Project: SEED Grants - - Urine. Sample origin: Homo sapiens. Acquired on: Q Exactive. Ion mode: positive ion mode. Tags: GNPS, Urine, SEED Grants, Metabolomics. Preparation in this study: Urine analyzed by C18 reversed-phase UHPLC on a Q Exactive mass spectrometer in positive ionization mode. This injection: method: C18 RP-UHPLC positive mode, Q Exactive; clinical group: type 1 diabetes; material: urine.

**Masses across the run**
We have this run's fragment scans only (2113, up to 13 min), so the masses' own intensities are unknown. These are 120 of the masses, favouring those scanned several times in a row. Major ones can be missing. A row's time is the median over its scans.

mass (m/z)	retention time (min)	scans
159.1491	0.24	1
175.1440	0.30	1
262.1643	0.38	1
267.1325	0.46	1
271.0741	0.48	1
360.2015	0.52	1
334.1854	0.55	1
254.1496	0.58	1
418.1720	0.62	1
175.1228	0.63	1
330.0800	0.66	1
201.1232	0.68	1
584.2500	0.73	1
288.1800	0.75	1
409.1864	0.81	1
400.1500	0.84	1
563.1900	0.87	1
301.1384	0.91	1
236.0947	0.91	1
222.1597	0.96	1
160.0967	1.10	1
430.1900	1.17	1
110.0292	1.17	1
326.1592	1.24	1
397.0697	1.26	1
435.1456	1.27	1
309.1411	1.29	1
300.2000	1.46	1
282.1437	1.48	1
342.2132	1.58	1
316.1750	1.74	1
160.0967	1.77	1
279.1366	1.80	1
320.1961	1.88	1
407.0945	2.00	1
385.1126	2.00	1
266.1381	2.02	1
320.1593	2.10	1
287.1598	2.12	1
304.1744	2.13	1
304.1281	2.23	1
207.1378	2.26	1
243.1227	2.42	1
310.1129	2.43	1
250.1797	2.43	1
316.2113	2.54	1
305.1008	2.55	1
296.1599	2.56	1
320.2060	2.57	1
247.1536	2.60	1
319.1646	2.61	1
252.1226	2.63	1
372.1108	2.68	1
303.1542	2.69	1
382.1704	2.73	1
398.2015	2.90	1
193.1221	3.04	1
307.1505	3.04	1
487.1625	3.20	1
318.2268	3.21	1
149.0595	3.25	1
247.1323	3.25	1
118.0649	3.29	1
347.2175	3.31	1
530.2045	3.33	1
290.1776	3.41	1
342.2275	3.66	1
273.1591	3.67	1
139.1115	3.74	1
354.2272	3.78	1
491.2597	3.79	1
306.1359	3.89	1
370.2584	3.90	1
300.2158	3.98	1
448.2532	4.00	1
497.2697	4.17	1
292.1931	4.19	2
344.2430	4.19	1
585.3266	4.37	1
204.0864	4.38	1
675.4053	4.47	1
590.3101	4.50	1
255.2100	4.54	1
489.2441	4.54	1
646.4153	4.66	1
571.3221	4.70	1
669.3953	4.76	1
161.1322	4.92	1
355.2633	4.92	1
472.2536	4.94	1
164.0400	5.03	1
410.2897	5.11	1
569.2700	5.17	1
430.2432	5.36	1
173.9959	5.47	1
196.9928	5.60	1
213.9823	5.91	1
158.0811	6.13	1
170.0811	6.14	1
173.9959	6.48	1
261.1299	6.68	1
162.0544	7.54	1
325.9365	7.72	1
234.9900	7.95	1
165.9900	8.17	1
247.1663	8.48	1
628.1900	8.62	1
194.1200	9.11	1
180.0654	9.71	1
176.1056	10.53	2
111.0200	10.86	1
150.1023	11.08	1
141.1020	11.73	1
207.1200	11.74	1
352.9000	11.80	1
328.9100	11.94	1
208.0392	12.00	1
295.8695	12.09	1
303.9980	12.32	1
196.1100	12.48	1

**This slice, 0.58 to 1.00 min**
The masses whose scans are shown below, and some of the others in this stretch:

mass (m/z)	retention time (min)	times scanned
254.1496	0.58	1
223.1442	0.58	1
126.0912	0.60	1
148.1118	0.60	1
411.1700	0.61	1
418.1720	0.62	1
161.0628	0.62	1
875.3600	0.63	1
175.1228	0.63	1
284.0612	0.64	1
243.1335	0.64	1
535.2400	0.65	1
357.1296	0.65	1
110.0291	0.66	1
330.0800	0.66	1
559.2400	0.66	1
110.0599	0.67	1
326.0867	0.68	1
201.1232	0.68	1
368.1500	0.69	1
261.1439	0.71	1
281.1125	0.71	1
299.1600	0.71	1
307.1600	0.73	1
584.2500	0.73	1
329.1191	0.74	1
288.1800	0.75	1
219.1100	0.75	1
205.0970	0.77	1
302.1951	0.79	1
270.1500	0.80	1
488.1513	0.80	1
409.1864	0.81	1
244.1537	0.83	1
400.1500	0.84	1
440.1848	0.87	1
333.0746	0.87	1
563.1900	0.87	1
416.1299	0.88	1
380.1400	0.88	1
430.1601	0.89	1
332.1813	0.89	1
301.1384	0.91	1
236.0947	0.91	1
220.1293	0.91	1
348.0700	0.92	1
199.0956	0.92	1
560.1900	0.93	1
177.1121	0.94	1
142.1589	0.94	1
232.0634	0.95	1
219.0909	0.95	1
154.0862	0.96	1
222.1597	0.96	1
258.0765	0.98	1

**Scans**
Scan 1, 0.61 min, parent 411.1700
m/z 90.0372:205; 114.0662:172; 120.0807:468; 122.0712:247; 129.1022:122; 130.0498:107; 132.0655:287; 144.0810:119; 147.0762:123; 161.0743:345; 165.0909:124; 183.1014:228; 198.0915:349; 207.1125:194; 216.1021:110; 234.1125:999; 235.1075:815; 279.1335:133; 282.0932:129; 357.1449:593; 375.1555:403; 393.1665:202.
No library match. No formula scored well. By mass alone: 147.0762 C5H11N2O3+, 144.0810 C10H10N+, 132.0655 C5H10NO3+, 130.0498 C5H8NO3+, 129.1022 C6H13N2O+, 122.0712 C6H8N3+, 120.0807 C8H10N+, 114.0662 C4H8N3O+. Often a marker: 120.0807 (phenylalanine immonium); isomers are possible.

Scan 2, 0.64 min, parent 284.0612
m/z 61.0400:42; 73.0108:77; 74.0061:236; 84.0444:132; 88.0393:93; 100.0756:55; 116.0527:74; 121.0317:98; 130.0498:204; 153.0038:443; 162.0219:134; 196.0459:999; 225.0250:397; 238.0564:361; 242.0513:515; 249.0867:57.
Best ion formula, uncertain: C9H18NO5S2+.
Peak formulas, by exact mass:
242.0513 = C7H16NO4S2+
238.0564 = C8H16NO3S2+
225.0250 = C7H13O4S2+
196.0459 = C6H14NO2S2+
162.0219 = C5H8NO3S+
153.0038 = C4H9O2S2+
130.0498 = C5H8NO3+
121.0317 = C4H9O2S+
116.0527 = C5H10NS+
100.0756 = C5H10NO+
88.0393 = C3H6NO2+
84.0444 = C4H6NO+
74.0061 = C2H4NS+
73.0108 = C3H5S+

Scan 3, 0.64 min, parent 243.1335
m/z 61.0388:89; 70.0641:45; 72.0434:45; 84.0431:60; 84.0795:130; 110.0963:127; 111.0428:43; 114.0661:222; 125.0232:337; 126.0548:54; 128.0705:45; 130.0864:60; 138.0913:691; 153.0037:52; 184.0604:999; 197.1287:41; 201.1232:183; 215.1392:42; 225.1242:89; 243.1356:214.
C11H19N2O4+; most likely C11H18N2O4 as [M+H]+. No structure assigned. Class: Carboxylic acids and derivatives.
Chance of each structure for C11H18N2O4 [M+H]+:
Naepl, CC(=O)NC(CCCCNC=CC=O)C(=O)O 43%
something else 57%
Peak formulas, by exact mass:
243.1356 = C11H19N2O4+ (precursor)
225.1242 = C11H17N2O3+
215.1392 = C10H19N2O3+
201.1232 = C9H17N2O3+
197.1287 = C10H17N2O2+
184.0604 = C8H10NO4+
138.0913 = C8H12NO+
130.0864 = C6H12NO2+
128.0705 = C6H10NO2+
126.0548 = C6H8NO2+
125.0232 = C6H5O3+
110.0963 = C7H12N+
72.0434 = C3H6NO+
70.0641 = C4H8N+

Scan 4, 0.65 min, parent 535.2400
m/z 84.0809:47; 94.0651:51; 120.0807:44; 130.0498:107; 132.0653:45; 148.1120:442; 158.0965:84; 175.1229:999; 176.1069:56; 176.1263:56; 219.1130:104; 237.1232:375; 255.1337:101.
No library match. No formula scored well. By mass alone: 158.0965 C11H12N+, 148.1120 C10H14N+, 130.0498 C5H8NO3+, 94.0651 C6H8N+.

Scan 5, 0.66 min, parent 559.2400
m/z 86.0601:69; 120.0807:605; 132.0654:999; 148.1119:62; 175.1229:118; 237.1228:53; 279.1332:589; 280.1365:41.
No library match. No formula scored well. By mass alone: 148.1119 C10H14N+, 132.0654 C5H10NO3+, 120.0807 C8H10N+, 86.0601 C4H8NO+. Often a marker: 120.0807 (phenylalanine immonium); isomers are possible.

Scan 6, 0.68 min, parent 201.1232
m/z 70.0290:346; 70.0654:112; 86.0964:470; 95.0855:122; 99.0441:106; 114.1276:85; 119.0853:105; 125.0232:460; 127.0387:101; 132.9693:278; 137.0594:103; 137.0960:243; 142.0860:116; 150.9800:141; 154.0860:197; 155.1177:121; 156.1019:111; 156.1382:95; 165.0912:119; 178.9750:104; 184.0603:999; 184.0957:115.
Best ion formula, uncertain: C9H17N2O3+.

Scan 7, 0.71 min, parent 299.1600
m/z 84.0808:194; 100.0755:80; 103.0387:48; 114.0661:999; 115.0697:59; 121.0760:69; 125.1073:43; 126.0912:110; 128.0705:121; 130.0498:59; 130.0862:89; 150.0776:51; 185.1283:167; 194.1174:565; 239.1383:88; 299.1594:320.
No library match. No formula scored well. By mass alone: 150.0776 C6H8N5+, 130.0862 C6H12NO2+, 130.0498 C5H8NO3+, 128.0705 C6H10NO2+, 126.0912 C7H12NO+, 121.0760 C7H9N2+, 114.0661 C4H8N3O+, 100.0755 C5H10NO+, 84.0808 C5H10N+. Often a marker: 84.0808 (lysine or pipecolate immonium); isomers are possible.

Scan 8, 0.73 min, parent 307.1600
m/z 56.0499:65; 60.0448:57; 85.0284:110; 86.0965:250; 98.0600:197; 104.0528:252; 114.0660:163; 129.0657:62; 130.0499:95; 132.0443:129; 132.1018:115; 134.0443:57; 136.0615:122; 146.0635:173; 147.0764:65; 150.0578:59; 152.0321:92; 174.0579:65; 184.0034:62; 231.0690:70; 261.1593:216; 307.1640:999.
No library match. No formula scored well. By mass alone: 147.0764 C5H11N2O3+, 136.0615 C5H6N5+, 132.1018 C6H14NO2+, 130.0499 C5H8NO3+, 129.0657 C5H9N2O2+, 114.0660 C4H8N3O+, 98.0600 C5H8NO+, 86.0965 C5H12N+, 85.0284 C4H5O2+, 60.0448 C2H6NO+, 56.0499 C3H6N+. Often a marker: 136.0615 (protonated adenine), 86.0965 (leucine or isoleucine immonium); isomers are possible.

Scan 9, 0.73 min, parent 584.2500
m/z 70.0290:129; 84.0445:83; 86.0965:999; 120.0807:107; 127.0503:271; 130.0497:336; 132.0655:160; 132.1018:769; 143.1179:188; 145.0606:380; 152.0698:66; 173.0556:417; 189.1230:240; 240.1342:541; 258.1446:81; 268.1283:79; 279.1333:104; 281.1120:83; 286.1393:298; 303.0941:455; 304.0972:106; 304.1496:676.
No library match. No formula scored well. By mass alone: 173.0556 C6H9N2O4+, 145.0606 C5H9N2O3+, 143.1179 C7H15N2O+, 132.1018 C6H14NO2+, 132.0655 C5H10NO3+, 130.0497 C5H8NO3+, 127.0503 C5H7N2O2+, 120.0807 C8H10N+, 86.0965 C5H12N+, 84.0445 C4H6NO+, 70.0290 C3H4NO+. Often a marker: 86.0965 (leucine or isoleucine immonium); isomers are possible.

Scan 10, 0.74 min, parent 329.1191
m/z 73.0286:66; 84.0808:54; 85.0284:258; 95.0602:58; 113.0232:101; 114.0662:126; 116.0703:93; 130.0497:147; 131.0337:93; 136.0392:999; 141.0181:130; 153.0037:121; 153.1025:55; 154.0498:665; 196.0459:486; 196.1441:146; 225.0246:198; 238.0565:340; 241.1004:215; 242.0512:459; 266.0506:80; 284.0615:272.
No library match. Formula candidates: C11H25N2O5S2+ 0.31. Neutral losses: C2H7N to 284.0615, C3H9NO2 to 238.0565. By mass alone: 130.0497 C5H8NO3+, 116.0703 C5H10NO2+, 114.0662 C4H8N3O+, 113.0232 C5H5O3+, 95.0602 C5H7N2+, 85.0284 C4H5O2+, 84.0808 C5H10N+, 73.0286 C3H5O2+.

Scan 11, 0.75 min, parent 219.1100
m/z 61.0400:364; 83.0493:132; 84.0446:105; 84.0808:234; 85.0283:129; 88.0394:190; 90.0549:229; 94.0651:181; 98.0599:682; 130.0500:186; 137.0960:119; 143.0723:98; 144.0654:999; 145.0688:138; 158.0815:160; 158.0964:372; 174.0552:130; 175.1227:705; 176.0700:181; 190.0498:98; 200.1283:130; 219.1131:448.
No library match. No formula scored well. By mass alone: 158.0815 C7H12NO3+, 144.0654 C6H10NO3+, 137.0960 C9H13O+, 130.0500 C5H8NO3+, 98.0599 C5H8NO+, 94.0651 C6H8N+, 90.0549 C3H8NO2+, 88.0394 C3H6NO2+, 85.0283 C4H5O2+, 84.0808 C5H10N+, 84.0446 C4H6NO+, 83.0493 C5H7O+. Often a marker: 84.0808 (lysine or pipecolate immonium); isomers are possible.

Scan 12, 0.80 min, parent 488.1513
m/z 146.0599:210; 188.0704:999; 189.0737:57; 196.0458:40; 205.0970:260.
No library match. Formula candidates: C20H30N3O7S2+ 0.08.

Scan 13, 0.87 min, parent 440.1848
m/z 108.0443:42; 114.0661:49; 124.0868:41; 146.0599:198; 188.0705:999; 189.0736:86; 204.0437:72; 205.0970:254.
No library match. Formula candidates: C20H30N3O6S+ 0.58. If right, neutral C20H29N3O6S, [M+H]+. If C20H30N3O6S+: fragments: 205.0970 C11H13N2O2+, 188.0705 C11H10NO2+, 146.0599 C9H8NO+, 124.0868 C6H10N3+, 114.0661 C4H8N3O+, 108.0443 C6H6NO+.

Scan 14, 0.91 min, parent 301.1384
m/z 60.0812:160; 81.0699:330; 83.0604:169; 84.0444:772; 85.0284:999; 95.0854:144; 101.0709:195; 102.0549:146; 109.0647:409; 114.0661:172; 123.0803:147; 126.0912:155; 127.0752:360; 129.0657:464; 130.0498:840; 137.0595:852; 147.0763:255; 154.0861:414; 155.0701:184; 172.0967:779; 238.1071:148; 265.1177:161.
C13H21N2O6+; most likely C13H20N2O6 as [M+H]+. No structure assigned. Class: Carboxylic acids and derivatives.
Peak formulas, by exact mass:
265.1177 = C13H17N2O4+
238.1071 = C12H16NO4+
172.0967 = C8H14NO3+
155.0701 = C8H11O3+
154.0861 = C8H12NO2+
147.0763 = C5H11N2O3+
137.0595 = C8H9O2+
130.0498 = C5H8NO3+
129.0657 = C5H9N2O2+
127.0752 = C7H11O2+
126.0912 = C7H12NO+
123.0803 = C8H11O+
109.0647 = C7H9O+
102.0549 = C4H8NO2+
101.0709 = C4H9N2O+
95.0854 = C7H11+
85.0284 = C4H5O2+
84.0444 = C4H6NO+
83.0604 = C4H7N2+
81.0699 = C6H9+
60.0812 = C3H10N+

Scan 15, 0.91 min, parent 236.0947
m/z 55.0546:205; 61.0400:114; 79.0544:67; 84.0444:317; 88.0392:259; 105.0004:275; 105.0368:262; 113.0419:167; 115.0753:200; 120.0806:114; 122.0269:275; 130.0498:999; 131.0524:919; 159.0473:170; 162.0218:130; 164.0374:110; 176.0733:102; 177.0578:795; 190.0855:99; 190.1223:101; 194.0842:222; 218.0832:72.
C9H18NO4S+; most likely C9H17NO4S as [M+H]+. No structure assigned.
Chance of each structure for C9H17NO4S [M+H]+:
2-acetamido-3-(4-hydroxybutan-2-ylsulfanyl)propanoic acid, CC(=O)NC(CSC(C)CCO)C(=O)O 12%
CC(=O)NC(CSCC(C)CO)C(=O)O 5%
something else 83%
Peak formulas, by exact mass:
194.0842 = C7H16NO3S+
177.0578 = C7H13O3S+
176.0733 = C7H14NO2S+
164.0374 = C5H10NO3S+
162.0218 = C5H8NO3S+
159.0473 = C7H11O2S+
131.0524 = C6H11OS+
130.0498 = C5H8NO3+
122.0269 = C3H8NO2S+
120.0806 = C8H10N+
115.0753 = C6H11O2+
113.0419 = C6H9S+
105.0368 = C4H9OS+
105.0004 = C3H5O2S+
88.0392 = C3H6NO2+
84.0444 = C4H6NO+
79.0544 = C6H7+
55.0546 = C4H7+

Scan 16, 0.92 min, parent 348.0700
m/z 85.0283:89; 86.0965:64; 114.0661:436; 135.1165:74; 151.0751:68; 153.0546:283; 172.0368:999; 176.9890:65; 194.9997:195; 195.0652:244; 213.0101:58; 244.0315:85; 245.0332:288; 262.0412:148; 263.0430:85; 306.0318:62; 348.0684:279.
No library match. Formula candidates: C10H15N5O7P+ 0.66. If right, neutral C10H14N5O7P, [M+H]+. If C10H15N5O7P+: peaks explained: 263.0430 C8H12N2O6P+, 172.0368 C3H11NO5P+, 114.0661 C4H8N3O+, 86.0965 C5H12N+, 85.0283 C4H5O2+.

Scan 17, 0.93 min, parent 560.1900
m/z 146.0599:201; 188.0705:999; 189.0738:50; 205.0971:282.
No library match. Formula candidates: C23H34N3O11S+ 0.09.

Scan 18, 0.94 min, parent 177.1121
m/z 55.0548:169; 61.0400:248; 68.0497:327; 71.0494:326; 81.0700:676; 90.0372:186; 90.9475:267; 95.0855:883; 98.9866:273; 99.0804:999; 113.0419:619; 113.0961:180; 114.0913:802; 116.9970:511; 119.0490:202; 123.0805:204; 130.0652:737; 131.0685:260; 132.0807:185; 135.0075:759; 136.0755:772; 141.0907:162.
The ion is C8H17O4+. Much of the strong signal is not assigned to this ion.

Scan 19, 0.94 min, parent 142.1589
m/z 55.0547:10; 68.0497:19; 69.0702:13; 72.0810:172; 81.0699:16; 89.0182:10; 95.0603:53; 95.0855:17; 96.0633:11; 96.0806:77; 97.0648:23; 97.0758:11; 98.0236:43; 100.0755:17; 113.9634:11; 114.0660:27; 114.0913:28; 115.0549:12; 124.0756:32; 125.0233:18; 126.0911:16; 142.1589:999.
The ion is C9H20N+.

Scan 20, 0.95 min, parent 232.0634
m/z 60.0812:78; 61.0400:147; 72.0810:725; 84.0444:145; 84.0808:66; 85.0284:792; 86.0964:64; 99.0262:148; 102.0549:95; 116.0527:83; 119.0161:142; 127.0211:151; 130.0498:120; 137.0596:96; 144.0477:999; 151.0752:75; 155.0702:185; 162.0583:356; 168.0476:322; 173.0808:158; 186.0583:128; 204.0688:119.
The ion is C9H14NO4S+.
Chance of each structure for C9H15NO5S [M+H-H2O]+:
CC(=O)NC(CSCC(C)C(=O)O)C(=O)O 7%
CC(=O)NC(CSCCCC(=O)O)C(=O)O (in silico) 3%
something else 90%
Peak formulas, by exact mass:
204.0688 = C8H14NO3S+
186.0583 = C8H12NO2S+
173.0808 = C8H13O4+
168.0476 = C8H10NOS+
162.0583 = C6H12NO2S+
155.0702 = C8H11O3+
151.0752 = C9H11O2+
144.0477 = C6H10NOS+
137.0596 = C8H9O2+
130.0498 = C5H8NO3+
127.0211 = C6H7OS+
119.0161 = C4H7O2S+
116.0527 = C5H10NS+
102.0549 = C4H8NO2+
99.0262 = C5H7S+
86.0964 = C5H12N+
85.0284 = C4H5O2+
84.0808 = C5H10N+
84.0444 = C4H6NO+
72.0810 = C4H10N+
60.0812 = C3H10N+

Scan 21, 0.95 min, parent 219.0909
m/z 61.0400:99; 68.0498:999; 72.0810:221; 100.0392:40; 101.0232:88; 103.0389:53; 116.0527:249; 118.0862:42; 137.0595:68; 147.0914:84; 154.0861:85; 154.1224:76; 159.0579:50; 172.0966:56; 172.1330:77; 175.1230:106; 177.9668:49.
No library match. Formula candidates: C15H11N2+ 0.10. By mass alone: 172.0966 C8H14NO3+, 154.1224 C9H16NO+, 154.0861 C8H12NO2+, 72.0810 C4H10N+, 68.0498 C4H6N+.

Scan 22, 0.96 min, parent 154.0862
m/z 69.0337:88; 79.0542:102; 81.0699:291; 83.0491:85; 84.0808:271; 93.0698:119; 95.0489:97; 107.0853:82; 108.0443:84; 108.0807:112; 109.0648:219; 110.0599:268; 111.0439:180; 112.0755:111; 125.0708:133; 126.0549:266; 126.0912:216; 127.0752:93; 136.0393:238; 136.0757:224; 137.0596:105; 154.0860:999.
Best ion formula, uncertain: C8H12NO2+.
Peak formulas, by exact mass:
154.0860 = C8H12NO2+ (precursor)
137.0596 = C8H9O2+
136.0757 = C8H10NO+
127.0752 = C7H11O2+
126.0912 = C7H12NO+
126.0549 = C6H8NO2+
112.0755 = C6H10NO+
111.0439 = C6H7O2+
110.0599 = C6H8NO+
109.0648 = C7H9O+
108.0807 = C7H10N+
108.0443 = C6H6NO+
95.0489 = C6H7O+
93.0698 = C7H9+
84.0808 = C5H10N+
83.0491 = C5H7O+
81.0699 = C6H9+
79.0542 = C6H7+
69.0337 = C4H5O+

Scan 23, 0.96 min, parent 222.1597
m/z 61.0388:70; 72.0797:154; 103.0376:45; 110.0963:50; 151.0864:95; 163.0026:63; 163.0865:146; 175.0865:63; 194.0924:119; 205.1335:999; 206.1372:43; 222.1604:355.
Best ion formula, uncertain: C12H20N3O+. This ion alone may not settle the call.
Peak formulas, by exact mass:
222.1604 = C12H20N3O+ (precursor)
205.1335 = C12H17N2O+
163.0865 = C9H11N2O+
151.0864 = C8H11N2O+
110.0963 = C7H12N+
72.0797 = C4H10N+

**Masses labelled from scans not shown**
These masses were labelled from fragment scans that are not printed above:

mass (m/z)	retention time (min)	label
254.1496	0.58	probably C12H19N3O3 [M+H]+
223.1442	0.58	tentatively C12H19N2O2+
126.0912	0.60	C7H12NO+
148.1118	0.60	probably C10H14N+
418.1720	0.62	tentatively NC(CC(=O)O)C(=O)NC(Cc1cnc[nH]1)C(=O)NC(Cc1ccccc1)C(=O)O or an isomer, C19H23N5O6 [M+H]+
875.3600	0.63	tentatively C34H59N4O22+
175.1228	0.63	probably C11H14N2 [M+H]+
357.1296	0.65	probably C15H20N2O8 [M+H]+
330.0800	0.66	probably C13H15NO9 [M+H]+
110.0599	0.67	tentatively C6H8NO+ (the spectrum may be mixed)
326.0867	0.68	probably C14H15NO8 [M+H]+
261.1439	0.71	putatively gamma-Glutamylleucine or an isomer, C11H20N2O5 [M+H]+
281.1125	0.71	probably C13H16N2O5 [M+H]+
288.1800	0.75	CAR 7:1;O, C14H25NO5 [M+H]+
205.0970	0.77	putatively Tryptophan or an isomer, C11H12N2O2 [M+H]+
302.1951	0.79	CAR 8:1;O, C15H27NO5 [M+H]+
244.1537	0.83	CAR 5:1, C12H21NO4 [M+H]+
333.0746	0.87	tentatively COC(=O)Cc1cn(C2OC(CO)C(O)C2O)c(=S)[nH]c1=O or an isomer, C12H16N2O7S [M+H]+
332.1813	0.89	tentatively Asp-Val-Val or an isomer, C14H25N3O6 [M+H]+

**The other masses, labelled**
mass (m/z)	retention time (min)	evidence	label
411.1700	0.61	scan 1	unassigned
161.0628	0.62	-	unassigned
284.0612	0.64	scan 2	tentatively C9H18NO5S2+
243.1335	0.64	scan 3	probably C11H18N2O4 [M+H]+
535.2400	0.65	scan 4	unassigned
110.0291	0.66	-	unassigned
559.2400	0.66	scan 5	unassigned
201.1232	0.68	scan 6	tentatively C9H17N2O3+
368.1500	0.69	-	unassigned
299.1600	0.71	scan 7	unassigned
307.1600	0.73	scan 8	unassigned
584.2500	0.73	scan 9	unassigned
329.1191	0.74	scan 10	unassigned
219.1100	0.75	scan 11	unassigned
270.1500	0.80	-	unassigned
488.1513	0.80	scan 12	unassigned
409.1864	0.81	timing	probably [2M+H]+ of the molecule that gives 205.0970 (putatively Tryptophan or an isomer)
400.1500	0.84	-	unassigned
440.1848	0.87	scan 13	unassigned
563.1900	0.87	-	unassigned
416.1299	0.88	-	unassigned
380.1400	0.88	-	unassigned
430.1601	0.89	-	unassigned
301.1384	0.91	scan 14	probably C13H20N2O6 [M+H]+
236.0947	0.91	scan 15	probably C9H17NO4S [M+H]+
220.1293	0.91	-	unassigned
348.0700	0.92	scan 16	unassigned
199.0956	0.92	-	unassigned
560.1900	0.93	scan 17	unassigned
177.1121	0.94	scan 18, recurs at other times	probably C8H17O4+ (the spectrum may be mixed) (perhaps background, or a peak's tail)
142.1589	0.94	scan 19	probably C9H20N+
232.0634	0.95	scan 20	C9H14NO4S+
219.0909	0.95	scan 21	unassigned
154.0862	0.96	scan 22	tentatively C8H12NO2+
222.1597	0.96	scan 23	tentatively C12H20N3O+
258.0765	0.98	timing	probably [M+Na]+ of the molecule that gives 236.0947 (C9H17NO4S)

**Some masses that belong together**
- At 0.77 min, 2 masses probably come from one molecule, putatively Tryptophan or an isomer (C11H12N2O2): 205.0970 [M+H]+ and 409.1864 [2M+H]+.
- At 0.91 min, 2 masses probably come from one molecule, C9H17NO4S: 236.0947 [M+H]+ and 258.0765 [M+Na]+.